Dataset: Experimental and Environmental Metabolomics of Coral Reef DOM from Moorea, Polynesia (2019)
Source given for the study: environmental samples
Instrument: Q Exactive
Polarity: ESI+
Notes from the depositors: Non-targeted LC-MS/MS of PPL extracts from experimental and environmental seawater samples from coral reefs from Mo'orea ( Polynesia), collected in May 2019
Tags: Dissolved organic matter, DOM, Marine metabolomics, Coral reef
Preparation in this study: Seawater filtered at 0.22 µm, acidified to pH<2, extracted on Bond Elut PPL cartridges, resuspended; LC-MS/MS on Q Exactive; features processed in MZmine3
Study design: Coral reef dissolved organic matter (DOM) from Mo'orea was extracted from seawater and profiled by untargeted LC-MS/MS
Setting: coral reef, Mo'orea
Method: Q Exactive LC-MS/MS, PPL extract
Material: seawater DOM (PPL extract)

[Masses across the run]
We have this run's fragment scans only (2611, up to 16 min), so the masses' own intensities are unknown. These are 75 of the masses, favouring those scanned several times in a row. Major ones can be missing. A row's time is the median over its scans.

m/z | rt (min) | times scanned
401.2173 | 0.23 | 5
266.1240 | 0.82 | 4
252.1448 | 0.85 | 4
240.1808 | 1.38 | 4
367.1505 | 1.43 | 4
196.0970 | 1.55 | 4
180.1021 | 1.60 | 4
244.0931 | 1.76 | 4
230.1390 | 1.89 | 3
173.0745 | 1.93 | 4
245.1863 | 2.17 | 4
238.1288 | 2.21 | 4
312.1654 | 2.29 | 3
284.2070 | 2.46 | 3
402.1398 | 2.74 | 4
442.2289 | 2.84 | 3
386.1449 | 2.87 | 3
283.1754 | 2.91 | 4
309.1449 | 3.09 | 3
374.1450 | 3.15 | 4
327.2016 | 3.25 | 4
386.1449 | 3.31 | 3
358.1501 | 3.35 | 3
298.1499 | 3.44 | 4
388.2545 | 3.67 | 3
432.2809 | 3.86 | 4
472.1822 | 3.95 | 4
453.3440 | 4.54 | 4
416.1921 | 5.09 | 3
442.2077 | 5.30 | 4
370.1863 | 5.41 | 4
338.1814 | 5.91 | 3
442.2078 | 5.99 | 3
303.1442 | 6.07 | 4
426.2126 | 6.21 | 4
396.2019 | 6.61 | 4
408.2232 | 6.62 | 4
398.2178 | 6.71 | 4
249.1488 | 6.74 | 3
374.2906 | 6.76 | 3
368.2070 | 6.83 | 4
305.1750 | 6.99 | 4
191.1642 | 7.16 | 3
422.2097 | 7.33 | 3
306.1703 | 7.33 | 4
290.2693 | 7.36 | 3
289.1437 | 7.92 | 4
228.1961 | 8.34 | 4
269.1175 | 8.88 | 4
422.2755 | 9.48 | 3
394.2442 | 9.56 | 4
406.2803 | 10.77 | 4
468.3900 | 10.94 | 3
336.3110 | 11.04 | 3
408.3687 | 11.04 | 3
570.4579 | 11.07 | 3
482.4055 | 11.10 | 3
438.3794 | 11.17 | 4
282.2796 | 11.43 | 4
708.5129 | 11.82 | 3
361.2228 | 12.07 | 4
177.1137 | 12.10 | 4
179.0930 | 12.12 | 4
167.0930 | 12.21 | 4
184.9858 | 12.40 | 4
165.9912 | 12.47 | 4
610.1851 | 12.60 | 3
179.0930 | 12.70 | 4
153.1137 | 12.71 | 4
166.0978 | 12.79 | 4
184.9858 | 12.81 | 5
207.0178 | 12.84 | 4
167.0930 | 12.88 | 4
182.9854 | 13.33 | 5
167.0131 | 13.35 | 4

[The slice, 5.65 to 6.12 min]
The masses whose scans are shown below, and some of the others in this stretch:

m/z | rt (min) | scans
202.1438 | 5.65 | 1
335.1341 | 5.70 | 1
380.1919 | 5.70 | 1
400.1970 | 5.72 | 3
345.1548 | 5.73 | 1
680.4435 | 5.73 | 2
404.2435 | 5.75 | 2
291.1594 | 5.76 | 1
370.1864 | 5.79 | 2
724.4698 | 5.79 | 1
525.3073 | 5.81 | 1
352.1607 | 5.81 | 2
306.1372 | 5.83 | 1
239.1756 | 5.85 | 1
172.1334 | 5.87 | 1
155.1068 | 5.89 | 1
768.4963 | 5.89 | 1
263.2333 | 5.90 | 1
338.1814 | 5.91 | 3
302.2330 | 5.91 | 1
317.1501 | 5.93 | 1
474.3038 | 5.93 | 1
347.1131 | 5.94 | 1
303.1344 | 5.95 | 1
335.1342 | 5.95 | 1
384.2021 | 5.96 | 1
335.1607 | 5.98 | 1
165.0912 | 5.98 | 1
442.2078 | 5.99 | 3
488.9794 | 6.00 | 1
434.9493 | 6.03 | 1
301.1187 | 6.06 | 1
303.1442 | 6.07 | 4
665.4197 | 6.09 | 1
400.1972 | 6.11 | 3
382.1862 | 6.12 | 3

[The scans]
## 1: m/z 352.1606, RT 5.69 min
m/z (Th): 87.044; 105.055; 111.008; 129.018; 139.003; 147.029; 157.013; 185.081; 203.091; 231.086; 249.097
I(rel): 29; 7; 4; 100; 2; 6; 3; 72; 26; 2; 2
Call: [M+NH4]+ of C14H22O9; a weak lead is CCCCOC(=O)COC(=O)C(O)(CC(=O)OC)CC(=O)OC or something close to it.
Peak formulas, by exact mass: 87.044 = C4H7O2+ | 105.055 = C4H9O3+ | 111.008 = C5H3O3+ | 129.018 = C5H5O4+ | 147.029 = C5H7O5+ | 185.081 = C9H13O4+ | 203.091 = C9H15O5+

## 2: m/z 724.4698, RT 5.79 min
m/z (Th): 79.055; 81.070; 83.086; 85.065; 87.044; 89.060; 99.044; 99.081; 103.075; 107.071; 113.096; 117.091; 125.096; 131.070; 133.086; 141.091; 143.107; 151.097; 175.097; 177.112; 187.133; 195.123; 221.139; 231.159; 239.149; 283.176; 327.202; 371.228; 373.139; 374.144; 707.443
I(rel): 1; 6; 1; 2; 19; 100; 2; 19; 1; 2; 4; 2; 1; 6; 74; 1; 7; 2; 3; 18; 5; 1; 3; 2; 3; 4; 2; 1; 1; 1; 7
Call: Ion C32H70NO16+, likely [M+NH4]+ of C32H66O16; structure open. Class: Organooxygen compounds.
Peak formulas, by exact mass: 81.070 = C6H9+ | 87.044 = C4H7O2+ | 89.060 = C4H9O2+ | 99.081 = C6H11O+ | 131.070 = C6H11O3+ | 133.086 = C6H13O3+ | 143.107 = C8H15O2+ | 177.112 = C8H17O4+ | 187.133 = C10H19O3+ | 707.443 = C32H67O16+ loss of NH3

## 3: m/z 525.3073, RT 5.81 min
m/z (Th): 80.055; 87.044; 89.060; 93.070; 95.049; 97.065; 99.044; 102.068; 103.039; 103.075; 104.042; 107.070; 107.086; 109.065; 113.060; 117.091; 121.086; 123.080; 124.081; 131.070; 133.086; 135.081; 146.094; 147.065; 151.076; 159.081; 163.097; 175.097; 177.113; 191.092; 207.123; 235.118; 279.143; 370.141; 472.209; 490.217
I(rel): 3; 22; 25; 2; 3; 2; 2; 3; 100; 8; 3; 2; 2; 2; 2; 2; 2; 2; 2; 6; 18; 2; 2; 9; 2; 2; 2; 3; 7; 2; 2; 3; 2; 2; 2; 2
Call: Tentative formulas, best first: C28H45O9+, score 0.59. If C28H45O9+: assigned product ions: 177.113 C8H17O4+, 147.065 C6H11O4+, 133.086 C6H13O3+, 131.070 C6H11O3+, 103.075 C5H11O2+, 103.039 C4H7O3+, 89.060 C4H9O2+, 87.044 C4H7O2+.

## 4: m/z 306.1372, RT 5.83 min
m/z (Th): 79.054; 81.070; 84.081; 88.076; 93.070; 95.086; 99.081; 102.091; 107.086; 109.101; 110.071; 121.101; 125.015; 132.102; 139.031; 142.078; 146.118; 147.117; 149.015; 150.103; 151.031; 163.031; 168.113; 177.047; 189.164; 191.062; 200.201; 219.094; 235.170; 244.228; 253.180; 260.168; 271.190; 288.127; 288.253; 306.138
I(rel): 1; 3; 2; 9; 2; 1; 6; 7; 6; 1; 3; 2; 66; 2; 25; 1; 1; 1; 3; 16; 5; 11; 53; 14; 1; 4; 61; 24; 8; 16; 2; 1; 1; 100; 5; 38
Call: Ion C16H21ClN3O+, likely [M+H]+ of C16H20ClN3O; structure open.
Peak formulas, by exact mass: 88.076 = C4H10NO+ | 99.081 = C6H11O+ | 102.091 = C5H12NO+ | 107.086 = C8H11+ | 125.015 = C7H6Cl+ | 139.031 = C8H8Cl+ | 150.103 = C8H12N3+ | 151.031 = C9H8Cl+ | 163.031 = C10H8Cl+ | 168.113 = C8H14N3O+ | 177.047 = C11H10Cl+ | 219.094 = C14H16Cl+ loss of C2H5N3O | 288.127 = C16H19ClN3+ loss of H2O | 306.138 = C16H21ClN3O+ precursor

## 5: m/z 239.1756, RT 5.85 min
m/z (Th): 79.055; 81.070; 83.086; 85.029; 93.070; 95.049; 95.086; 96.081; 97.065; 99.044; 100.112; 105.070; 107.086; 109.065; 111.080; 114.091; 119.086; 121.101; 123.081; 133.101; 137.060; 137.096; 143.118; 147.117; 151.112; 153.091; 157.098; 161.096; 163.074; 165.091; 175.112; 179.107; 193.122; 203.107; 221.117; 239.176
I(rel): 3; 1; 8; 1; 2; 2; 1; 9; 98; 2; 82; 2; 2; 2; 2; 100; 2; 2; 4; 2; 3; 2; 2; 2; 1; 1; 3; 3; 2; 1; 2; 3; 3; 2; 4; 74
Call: Ion C13H23N2O2+, likely [M+H]+ of C13H22N2O2; structure open.
Peak formulas, by exact mass: 83.086 = C6H11+ | 96.081 = C6H10N+ | 97.065 = C6H9O+ | 100.112 = C6H14N+ | 114.091 = C6H12NO+ | 239.176 = C13H23N2O2+ precursor
Possible structures for C13H22N2O2 [M+H]+ (probability): 1-cyclohexyl-3-(4-oxocyclohexyl)urea, O=C1CCC(NC(=O)NC2CCCCC2)CC1 (0.27) | other (0.73)

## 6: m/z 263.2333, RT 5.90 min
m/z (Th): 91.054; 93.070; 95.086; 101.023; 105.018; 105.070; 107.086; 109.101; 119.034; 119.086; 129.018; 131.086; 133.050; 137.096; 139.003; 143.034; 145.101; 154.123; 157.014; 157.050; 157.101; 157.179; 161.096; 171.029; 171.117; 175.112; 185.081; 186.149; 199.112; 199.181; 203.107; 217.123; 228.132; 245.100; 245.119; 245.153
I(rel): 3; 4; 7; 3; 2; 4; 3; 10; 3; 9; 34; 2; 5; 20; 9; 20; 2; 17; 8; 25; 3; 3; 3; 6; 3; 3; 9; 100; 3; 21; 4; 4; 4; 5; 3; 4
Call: No confident match or formula.

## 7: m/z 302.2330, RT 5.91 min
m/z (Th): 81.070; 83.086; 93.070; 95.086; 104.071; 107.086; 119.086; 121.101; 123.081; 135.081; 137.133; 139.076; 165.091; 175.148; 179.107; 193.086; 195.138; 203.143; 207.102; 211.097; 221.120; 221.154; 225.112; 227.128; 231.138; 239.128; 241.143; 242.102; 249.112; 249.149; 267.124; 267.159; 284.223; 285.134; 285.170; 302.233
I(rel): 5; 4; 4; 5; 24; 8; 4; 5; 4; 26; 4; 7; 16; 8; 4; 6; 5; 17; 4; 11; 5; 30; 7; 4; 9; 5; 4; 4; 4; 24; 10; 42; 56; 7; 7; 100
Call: Ion formula probably C16H32NO4+.
Peak formulas, by exact mass: 81.070 = C6H9+ | 83.086 = C6H11+ | 93.070 = C7H9+ | 95.086 = C7H11+ | 104.071 = C4H10NO2+ | 107.086 = C8H11+ | 119.086 = C9H11+ | 121.101 = C9H13+ | 123.081 = C8H11O+ | 135.081 = C9H11O+ | 137.133 = C10H17+ | 139.076 = C8H11O2+ | 165.091 = C10H13O2+ | 175.148 = C13H19+ | 203.143 = C14H19O+ | 221.154 = C14H21O2+ | 284.223 = C16H30NO3+ loss of H2O | 302.233 = C16H32NO4+ precursor

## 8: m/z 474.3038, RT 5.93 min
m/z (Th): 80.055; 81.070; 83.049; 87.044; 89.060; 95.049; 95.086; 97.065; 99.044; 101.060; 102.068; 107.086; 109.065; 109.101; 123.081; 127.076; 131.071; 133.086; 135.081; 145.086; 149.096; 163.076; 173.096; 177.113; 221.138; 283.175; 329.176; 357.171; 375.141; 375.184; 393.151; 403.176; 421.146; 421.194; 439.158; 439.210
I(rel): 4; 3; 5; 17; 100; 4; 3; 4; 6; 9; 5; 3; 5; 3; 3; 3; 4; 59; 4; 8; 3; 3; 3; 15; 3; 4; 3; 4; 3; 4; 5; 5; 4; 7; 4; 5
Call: Low-mass fragments fit 145.086 C7H13O3+, 133.086 C6H13O3+, 109.065 C7H9O+, 101.060 C5H9O2+, 99.044 C5H7O2+, 89.060 C4H9O2+, 87.044 C4H7O2+.

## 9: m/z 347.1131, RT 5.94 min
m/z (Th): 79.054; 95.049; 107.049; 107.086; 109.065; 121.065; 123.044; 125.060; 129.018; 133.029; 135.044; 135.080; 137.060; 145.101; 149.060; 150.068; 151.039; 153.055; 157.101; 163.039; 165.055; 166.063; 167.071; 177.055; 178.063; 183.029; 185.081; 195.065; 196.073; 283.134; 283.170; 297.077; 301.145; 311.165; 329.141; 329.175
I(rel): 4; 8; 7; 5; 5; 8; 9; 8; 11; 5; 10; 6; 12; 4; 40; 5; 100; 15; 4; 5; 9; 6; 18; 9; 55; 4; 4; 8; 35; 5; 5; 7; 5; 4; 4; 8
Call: Ion C18H19O7+, likely [M+H]+ of C18H18O7; structure open.
Peak formulas, by exact mass: 79.054 = C6H7+ | 95.049 = C6H7O+ | 107.049 = C7H7O+ | 107.086 = C8H11+ | 109.065 = C7H9O+ | 121.065 = C8H9O+ | 123.044 = C7H7O2+ | 125.060 = C7H9O2+ | 129.018 = C5H5O4+ | 133.029 = C8H5O2+ | 135.044 = C8H7O2+ | 135.080 = C9H11O+ | 137.060 = C8H9O2+ | 145.101 = C11H13+ | 149.060 = C9H9O2+ | 151.039 = C8H7O3+ | 153.055 = C8H9O3+ | 157.101 = C12H13+ | 163.039 = C9H7O3+ | 165.055 = C9H9O3+ | 167.071 = C9H11O3+ | 177.055 = C10H9O3+ | 178.063 = C10H10O3+• | 183.029 = C8H7O5+ | 185.081 = C9H13O4+ | 195.065 = C10H11O4+ | 196.073 = C10H12O4+• | 297.077 = C17H13O5+
Possible structures for C18H18O7 [M+H]+ (probability): COc1cc(C(=O)C(CO)Oc2ccc(C=O)cc2OC)ccc1O (in silico) (0.16) | other (0.84)

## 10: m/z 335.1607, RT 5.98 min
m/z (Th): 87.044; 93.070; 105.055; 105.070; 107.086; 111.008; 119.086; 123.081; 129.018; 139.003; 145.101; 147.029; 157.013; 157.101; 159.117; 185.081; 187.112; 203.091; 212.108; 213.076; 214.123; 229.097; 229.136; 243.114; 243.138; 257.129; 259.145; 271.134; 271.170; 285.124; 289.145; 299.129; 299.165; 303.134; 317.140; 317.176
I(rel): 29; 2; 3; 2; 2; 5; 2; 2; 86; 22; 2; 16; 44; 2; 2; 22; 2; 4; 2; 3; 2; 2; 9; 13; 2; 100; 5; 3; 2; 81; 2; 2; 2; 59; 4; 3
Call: Ion C17H23N2O5+, likely [M+H]+ of C17H22N2O5; structure open.
Peak formulas, by exact mass: 87.044 = C4H7O2+ | 111.008 = C5H3O3+ | 129.018 = C5H5O4+ | 147.029 = C5H7O5+ | 157.013 = C6H5O5+ | 185.081 = C9H13O4+ | 257.129 = C15H17N2O2+ loss of C2H6O3 | 259.145 = C15H19N2O2+ loss of C2H4O3 | 285.124 = C16H17N2O3+ | 303.134 = C16H19N2O4+ loss of CH4O

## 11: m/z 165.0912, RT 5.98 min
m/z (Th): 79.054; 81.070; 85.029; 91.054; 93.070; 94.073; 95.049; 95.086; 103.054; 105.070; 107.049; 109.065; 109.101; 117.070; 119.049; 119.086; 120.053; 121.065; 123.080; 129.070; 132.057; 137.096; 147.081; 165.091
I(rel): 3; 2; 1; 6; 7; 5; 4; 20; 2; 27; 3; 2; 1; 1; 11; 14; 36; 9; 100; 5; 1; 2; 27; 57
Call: Ion C10H13O2+, likely [M+H]+ of C10H12O2; structure open.
Peak formulas, by exact mass: 91.054 = C7H7+ loss of C3H6O2 | 93.070 = C7H9+ loss of C3H4O2 | 95.086 = C7H11+ loss of C3H2O2 | 105.070 = C8H9+ loss of C2H4O2 | 119.049 = C8H7O+ loss of C2H6O | 119.086 = C9H11+ loss of CH2O2 | 121.065 = C8H9O+ loss of C2H4O | 123.080 = C8H11O+ loss of C2H2O | 129.070 = C10H9+ loss of 2 H2O | 147.081 = C10H11O+ loss of H2O | 165.091 = C10H13O2+ precursor

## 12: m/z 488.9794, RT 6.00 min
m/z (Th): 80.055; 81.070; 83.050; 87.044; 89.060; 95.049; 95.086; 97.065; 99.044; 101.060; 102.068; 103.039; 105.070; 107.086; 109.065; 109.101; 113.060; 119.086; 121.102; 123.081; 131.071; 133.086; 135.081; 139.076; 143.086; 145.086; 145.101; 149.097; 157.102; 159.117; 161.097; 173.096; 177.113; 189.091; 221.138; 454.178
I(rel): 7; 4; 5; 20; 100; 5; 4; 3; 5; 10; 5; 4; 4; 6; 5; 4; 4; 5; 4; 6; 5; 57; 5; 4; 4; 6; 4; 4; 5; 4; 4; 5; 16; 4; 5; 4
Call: Low-mass fragments fit 145.086 C7H13O3+, 135.081 C9H11O+, 133.086 C6H13O3+, 123.081 C8H11O+, 107.086 C8H11+, 101.060 C5H9O2+, 89.060 C4H9O2+, 87.044 C4H7O2+, 83.050 C5H7O+. Tentative formulas, best first: C17H13O13S2+, score 0.47.

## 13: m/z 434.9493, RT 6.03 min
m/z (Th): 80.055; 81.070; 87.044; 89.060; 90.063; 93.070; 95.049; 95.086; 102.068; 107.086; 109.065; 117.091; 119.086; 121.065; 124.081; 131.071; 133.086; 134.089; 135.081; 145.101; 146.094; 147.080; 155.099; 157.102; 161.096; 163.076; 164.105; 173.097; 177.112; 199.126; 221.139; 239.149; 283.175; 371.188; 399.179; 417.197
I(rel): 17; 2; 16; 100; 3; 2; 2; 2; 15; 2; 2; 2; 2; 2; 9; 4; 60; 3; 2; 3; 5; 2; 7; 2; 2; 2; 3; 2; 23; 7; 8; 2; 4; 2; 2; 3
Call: Low-mass fragments fit 133.086 C6H13O3+, 89.060 C4H9O2+, 87.044 C4H7O2+.

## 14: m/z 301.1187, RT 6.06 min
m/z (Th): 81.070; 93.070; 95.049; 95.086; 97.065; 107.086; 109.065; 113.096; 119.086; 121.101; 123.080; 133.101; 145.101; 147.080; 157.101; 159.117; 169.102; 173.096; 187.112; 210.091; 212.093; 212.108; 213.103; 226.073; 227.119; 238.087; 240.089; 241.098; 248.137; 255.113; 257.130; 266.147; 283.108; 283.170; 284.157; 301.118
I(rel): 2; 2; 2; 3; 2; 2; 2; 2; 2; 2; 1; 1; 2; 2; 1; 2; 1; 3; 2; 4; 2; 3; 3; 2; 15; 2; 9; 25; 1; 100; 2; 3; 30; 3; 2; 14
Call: Ion C16H17N2O4+, likely [M+H]+ of C16H16N2O4; structure open.
Peak formulas, by exact mass: 227.119 = C14H15N2O+ loss of C2H2O3 | 241.098 = C14H13N2O2+ loss of C2H4O2 | 255.113 = C15H15N2O2+ loss of CH2O2 | 283.108 = C16H15N2O3+ loss of H2O | 301.118 = C16H17N2O4+ precursor
Possible structures for C16H16N2O4 [M+H]+ (probability): C=CC1=C(C)C(=CC2=C(C)C(=CCC(=O)O)C(=O)N2)NC1=O (in silico) (0.05) | C=CC1=C(C)C(=O)NC1=CC1=C(C)C(=CCC(=O)O)C(=O)N1 (in silico) (0.05) | other (0.90)

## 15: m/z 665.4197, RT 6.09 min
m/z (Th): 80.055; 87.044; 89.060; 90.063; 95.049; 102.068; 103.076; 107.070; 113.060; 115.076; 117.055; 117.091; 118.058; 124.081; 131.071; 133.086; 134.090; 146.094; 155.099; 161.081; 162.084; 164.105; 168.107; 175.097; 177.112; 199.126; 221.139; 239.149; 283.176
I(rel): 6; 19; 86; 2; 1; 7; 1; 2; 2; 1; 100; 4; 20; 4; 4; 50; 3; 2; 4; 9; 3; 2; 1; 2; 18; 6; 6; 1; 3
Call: Low-mass fragments fit 161.081 C7H13O4+, 133.086 C6H13O3+, 117.055 C5H9O3+, 89.060 C4H9O2+, 87.044 C4H7O2+.

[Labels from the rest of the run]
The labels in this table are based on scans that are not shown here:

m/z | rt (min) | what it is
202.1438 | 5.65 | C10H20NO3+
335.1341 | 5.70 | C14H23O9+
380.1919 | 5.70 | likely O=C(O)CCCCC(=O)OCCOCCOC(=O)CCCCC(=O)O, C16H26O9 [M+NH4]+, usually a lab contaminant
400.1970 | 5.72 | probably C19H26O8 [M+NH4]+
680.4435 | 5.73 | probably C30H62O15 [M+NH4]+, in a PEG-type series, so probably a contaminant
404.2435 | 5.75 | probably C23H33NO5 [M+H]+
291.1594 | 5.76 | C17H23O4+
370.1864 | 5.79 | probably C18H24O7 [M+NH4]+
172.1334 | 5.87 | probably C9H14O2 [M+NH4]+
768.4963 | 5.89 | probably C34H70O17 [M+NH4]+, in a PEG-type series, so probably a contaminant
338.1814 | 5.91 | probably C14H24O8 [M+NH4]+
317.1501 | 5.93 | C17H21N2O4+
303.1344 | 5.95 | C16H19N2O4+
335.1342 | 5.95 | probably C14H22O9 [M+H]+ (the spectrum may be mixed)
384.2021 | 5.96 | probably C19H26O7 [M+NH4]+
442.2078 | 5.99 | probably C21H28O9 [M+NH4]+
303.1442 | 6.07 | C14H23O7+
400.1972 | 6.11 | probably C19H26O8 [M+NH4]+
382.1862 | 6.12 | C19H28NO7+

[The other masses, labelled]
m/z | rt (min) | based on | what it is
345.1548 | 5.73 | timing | probably [M+H-H2O]+ of the molecule that gives 380.1919 (likely O=C(O)CCCCC(=O)OCCOCCOC(=O)CCCCC(=O)O), usually a lab contaminant
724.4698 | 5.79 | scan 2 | probably C32H66O16 [M+NH4]+, in a PEG-type series, so probably a contaminant
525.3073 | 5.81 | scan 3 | unlabelled
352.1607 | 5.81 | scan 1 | tentatively CCCCOC(=O)COC(=O)C(O)(CC(=O)OC)CC(=O)OC or an isomer, C14H22O9 [M+NH4]+, usually a lab contaminant
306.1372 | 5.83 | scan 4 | probably C16H20ClN3O [M+H]+
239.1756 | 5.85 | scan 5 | probably C13H22N2O2 [M+H]+
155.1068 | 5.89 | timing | probably [M+H]+ of the molecule that gives 172.1334 (C9H14O2)
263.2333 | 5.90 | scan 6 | unlabelled
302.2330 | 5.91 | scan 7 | tentatively C16H32NO4+
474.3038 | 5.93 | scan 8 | unlabelled
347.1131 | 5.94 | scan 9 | probably C18H18O7 [M+H]+
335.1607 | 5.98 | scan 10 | probably C17H22N2O5 [M+H]+
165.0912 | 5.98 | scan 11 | probably C10H12O2 [M+H]+
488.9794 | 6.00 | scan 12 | unlabelled
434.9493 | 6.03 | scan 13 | unlabelled
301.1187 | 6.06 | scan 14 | probably C16H16N2O4 [M+H]+
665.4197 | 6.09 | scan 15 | unlabelled

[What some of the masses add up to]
- At 5.70 min, 2 masses probably come from one molecule, likely O=C(O)CCCCC(=O)OCCOCCOC(=O)CCCCC(=O)O (C16H26O9), usually a lab contaminant: 380.1919 [M+NH4]+ and 345.1548 [M+H-H2O]+.
- At 5.87 min, 2 masses probably come from one molecule, C9H14O2: 172.1334 [M+NH4]+ and 155.1068 [M+H]+.